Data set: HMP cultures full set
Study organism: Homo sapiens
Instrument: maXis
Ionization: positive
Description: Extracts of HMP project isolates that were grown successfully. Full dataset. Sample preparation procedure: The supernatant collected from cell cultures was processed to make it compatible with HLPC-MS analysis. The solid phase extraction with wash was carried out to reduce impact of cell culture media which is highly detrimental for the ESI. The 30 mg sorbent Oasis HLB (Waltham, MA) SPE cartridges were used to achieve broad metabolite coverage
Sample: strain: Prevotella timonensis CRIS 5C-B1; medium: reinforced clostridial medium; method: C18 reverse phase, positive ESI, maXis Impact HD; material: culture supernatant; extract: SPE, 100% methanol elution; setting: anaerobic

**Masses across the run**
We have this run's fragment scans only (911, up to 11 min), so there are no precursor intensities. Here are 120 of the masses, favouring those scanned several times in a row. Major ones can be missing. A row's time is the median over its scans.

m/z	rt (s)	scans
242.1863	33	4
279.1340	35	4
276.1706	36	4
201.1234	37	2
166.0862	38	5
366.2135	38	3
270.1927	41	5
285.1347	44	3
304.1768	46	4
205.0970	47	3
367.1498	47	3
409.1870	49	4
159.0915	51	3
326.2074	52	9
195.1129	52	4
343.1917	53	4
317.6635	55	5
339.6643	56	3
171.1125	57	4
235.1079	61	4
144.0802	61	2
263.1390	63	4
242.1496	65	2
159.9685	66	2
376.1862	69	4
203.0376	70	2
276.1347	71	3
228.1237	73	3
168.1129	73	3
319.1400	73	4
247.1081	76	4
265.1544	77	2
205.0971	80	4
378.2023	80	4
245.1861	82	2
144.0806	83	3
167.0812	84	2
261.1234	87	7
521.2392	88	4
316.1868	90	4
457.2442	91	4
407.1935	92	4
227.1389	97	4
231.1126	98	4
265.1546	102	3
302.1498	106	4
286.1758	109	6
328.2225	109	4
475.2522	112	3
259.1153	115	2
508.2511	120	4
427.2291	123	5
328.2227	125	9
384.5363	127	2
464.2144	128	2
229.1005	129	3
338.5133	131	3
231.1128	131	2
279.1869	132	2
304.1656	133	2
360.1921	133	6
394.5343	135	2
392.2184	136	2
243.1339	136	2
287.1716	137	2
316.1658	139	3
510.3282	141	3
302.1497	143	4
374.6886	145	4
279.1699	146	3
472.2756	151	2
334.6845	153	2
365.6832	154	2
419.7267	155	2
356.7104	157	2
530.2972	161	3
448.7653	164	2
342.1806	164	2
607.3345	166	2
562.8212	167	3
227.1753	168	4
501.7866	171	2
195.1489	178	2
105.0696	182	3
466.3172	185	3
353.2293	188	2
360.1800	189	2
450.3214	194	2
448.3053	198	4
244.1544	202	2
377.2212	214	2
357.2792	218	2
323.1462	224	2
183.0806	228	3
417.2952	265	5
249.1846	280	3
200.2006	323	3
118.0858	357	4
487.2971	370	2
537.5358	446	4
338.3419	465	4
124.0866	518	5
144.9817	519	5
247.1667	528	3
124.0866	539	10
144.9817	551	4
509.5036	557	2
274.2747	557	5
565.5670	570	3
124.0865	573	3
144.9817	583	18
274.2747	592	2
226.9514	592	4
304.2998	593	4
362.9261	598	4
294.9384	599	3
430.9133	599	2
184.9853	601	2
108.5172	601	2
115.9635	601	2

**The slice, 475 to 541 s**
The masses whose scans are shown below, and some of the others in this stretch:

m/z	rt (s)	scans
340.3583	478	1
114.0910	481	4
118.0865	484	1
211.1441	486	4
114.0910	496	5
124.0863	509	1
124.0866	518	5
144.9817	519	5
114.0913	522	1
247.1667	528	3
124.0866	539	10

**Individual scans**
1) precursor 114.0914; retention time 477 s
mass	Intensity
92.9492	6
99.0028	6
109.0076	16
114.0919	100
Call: Composition C6H12NO+; not identified further.

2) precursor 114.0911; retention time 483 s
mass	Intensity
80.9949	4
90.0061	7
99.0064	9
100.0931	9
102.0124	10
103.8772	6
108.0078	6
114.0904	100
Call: Composition C6H12NO+; not identified further.

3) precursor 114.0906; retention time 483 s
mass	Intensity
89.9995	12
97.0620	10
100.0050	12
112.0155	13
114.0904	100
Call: Tentative composition C6H12NO+. A better scan would help confirm this.

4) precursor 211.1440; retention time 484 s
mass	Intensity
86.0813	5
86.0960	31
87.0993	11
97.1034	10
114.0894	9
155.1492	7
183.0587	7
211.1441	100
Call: C11H19N2O2+; most likely C11H18N2O2 as [M+H]+. No structure assigned.

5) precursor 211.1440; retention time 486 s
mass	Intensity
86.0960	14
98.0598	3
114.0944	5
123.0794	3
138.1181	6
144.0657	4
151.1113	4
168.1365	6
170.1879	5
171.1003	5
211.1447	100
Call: C11H19N2O2+; most likely C11H18N2O2 as [M+H]+. No structure assigned.

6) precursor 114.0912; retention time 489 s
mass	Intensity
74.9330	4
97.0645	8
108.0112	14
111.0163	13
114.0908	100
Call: Neutral losses: NH3 to 97.0645. Composition C6H12NO+; not identified further.

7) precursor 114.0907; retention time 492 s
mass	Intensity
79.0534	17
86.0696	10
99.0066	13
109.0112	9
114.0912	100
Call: Neutral losses: H2O + NH3 to 79.0534. Composition C6H12NO+; not identified further.

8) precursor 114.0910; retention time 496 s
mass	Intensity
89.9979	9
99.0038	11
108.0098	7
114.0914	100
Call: Tentative composition C6H12NO+.

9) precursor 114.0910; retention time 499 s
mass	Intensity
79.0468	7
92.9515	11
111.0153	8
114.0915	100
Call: Composition C6H12NO+; not identified further.

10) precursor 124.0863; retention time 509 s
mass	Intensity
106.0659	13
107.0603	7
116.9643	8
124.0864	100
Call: Neutral losses: NH3 to 107.0603. C6H10N3+; most likely C6H9N3 as [M+H]+. No structure assigned.

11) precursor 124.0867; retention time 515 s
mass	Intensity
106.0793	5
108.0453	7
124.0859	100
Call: Tentative composition C6H10N3+. A better scan would help confirm this.

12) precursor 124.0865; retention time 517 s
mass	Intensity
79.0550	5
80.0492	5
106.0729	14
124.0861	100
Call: Composition C6H10N3+; not identified further. A better scan would help confirm this.

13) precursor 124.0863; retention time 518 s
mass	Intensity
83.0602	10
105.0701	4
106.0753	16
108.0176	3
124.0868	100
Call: Composition C6H10N3+; not identified further. A better scan would help confirm this.

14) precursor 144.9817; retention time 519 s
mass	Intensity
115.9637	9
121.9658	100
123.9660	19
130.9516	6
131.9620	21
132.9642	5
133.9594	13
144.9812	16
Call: Likely inorganic or metal-containing ion.

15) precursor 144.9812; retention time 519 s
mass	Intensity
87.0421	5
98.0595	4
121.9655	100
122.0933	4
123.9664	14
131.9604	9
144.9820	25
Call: Likely inorganic or metal-containing ion.

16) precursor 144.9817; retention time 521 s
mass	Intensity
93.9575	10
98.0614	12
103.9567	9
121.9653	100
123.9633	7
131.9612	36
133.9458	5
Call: Likely inorganic or metal-containing ion.

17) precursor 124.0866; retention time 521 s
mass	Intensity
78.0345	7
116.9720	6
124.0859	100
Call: C6H10N3+; most likely C6H9N3 as [M+H]+. No structure assigned. A better scan would help confirm this.
Ranked candidates for C6H9N3 [M+H]+:
- 2-amino-4,6-dimethylpyrimidine, Cc1cc(C)nc(N)n1: 44%
- 2,5-dimethylpyrimidin-4-amine, Cc1ncc(C)c(N)n1: 7%
- 2,6,7,7a-tetrahydro-1H-imidazo[4,5-c]pyridine, C1=NCCC2NCN=C12: 3%
- something else: 46%

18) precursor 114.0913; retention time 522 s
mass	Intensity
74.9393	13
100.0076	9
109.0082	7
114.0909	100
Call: Tentative composition C6H12NO+. A better scan would help confirm this.

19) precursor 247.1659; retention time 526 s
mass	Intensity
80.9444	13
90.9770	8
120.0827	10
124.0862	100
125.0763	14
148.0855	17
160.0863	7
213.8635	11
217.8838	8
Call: Tentative composition C12H19N6+. A better scan would help confirm this.

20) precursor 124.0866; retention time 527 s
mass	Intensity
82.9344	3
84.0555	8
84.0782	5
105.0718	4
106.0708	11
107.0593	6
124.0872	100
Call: Neutral losses: NH3 to 107.0593. Assigned ions: 107.0593 C6H7N2+, 84.0555 C3H6N3+. C6H10N3+; most likely C6H9N3 as [M+H]+. No structure assigned.

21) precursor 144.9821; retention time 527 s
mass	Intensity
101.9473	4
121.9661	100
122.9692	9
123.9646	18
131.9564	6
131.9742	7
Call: Likely inorganic or metal-containing ion.

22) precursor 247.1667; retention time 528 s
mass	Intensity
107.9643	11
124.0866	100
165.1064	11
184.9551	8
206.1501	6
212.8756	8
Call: Tentative composition C12H19N6+. A better scan would help confirm this.

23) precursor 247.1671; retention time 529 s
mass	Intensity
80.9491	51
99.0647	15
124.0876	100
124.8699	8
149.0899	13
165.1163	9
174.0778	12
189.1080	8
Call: Tentative composition C12H19N6+. A better scan would help confirm this.

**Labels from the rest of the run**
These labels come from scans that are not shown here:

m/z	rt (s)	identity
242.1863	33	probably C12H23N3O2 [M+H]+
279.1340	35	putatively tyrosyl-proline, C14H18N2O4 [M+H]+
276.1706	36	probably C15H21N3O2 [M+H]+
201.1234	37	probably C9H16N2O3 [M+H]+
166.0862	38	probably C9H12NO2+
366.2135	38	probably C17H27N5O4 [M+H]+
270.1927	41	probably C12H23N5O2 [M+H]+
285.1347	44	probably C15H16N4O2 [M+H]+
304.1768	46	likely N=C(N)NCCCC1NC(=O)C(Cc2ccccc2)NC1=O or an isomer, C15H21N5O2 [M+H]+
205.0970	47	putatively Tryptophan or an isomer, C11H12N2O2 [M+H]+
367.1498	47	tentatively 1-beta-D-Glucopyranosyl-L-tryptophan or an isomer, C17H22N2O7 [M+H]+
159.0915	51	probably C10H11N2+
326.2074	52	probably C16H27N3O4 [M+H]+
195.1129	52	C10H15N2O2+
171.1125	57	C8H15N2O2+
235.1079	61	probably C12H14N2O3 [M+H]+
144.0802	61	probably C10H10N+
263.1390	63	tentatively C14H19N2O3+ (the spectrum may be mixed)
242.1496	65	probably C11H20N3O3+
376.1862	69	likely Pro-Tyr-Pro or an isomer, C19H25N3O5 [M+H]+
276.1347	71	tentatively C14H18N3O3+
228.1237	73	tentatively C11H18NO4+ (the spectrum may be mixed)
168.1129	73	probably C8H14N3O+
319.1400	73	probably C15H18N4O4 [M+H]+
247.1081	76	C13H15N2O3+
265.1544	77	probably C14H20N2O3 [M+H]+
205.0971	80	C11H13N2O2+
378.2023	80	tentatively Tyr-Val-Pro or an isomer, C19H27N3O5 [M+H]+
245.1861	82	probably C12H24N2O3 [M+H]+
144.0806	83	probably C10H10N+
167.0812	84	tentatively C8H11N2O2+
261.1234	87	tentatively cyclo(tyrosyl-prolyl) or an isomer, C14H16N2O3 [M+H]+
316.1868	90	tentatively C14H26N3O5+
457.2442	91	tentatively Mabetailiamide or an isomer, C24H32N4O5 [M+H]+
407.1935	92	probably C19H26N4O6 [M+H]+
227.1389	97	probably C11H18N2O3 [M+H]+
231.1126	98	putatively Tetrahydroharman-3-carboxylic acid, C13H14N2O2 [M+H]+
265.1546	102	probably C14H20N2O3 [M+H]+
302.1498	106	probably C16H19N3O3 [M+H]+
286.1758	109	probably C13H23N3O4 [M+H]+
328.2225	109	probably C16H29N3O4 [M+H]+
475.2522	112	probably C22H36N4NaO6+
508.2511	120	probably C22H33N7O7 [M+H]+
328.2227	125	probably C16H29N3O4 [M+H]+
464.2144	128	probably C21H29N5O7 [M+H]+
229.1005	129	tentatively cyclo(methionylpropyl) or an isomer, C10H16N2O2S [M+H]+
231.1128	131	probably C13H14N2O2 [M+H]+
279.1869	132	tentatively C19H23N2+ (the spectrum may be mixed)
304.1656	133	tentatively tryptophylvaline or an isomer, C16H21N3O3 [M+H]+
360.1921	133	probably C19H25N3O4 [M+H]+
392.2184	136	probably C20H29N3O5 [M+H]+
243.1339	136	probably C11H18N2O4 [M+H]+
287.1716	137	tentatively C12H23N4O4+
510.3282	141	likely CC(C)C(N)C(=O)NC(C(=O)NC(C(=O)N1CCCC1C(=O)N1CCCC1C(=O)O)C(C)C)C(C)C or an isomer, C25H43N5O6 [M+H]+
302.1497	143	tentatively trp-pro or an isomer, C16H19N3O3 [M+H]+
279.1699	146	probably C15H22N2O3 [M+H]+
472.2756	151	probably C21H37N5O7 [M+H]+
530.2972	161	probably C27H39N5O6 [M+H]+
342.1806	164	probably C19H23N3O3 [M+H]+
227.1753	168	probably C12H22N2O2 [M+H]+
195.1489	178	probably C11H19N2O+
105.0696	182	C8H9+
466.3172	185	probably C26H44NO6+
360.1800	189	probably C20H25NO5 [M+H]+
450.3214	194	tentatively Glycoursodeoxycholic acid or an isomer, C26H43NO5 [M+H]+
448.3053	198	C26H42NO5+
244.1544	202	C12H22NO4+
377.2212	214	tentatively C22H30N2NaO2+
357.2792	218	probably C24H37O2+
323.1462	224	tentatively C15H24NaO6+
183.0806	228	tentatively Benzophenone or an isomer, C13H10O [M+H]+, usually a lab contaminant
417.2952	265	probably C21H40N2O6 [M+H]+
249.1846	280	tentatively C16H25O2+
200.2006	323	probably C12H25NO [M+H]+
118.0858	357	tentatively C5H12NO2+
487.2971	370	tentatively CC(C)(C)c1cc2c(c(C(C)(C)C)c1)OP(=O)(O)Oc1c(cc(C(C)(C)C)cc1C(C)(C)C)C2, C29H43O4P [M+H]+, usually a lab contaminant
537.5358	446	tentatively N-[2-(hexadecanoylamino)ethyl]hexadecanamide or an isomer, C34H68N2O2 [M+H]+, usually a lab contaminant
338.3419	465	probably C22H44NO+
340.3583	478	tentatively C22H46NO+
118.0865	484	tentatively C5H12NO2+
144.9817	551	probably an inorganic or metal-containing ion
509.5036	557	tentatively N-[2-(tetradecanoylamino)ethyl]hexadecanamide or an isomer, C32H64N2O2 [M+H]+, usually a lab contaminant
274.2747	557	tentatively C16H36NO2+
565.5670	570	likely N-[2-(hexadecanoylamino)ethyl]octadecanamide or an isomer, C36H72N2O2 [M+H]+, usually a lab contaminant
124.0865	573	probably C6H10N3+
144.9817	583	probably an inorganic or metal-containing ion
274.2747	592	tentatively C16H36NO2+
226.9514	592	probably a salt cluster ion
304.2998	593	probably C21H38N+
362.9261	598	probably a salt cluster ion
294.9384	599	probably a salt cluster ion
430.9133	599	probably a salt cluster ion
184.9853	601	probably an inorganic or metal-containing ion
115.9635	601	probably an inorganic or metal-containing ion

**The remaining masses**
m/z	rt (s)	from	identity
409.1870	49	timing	probably [2M+H]+ of the molecule that gives 205.0970 (putatively Tryptophan or an isomer)
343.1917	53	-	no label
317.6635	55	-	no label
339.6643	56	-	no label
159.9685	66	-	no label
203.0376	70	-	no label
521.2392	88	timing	probably [2M+H]+ of the molecule that gives 261.1234 (tentatively cyclo(tyrosyl-prolyl) or an isomer)
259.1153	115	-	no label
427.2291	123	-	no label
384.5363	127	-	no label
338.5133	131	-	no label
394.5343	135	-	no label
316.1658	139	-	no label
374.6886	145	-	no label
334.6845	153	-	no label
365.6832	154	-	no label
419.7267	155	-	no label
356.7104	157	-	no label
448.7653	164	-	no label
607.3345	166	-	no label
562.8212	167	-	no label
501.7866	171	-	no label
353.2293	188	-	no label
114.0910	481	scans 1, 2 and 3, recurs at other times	probably C6H12NO+ (perhaps background, or a peak's tail)
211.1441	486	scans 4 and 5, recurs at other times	probably C11H18N2O2 [M+H]+ (perhaps background, or a peak's tail)
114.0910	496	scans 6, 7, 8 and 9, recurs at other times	probably C6H12NO+ (perhaps background, or a peak's tail)
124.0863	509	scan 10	probably C6H9N3 [M+H]+
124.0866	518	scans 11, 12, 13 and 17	probably C6H9N3 [M+H]+
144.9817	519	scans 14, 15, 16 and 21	probably an inorganic or metal-containing ion
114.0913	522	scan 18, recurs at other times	tentatively C6H12NO+ (perhaps background, or a peak's tail)
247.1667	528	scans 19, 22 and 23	tentatively C12H19N6+
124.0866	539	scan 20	probably C6H9N3 [M+H]+
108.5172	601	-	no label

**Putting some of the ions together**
- At 47 s, 2 masses probably come from one molecule, putatively Tryptophan or an isomer (C11H12N2O2): 205.0970 [M+H]+ and 409.1870 [2M+H]+.
- At 87 s, 2 masses probably come from one molecule, tentatively cyclo(tyrosyl-prolyl) or an isomer (C14H16N2O3): 261.1234 [M+H]+ and 521.2392 [2M+H]+.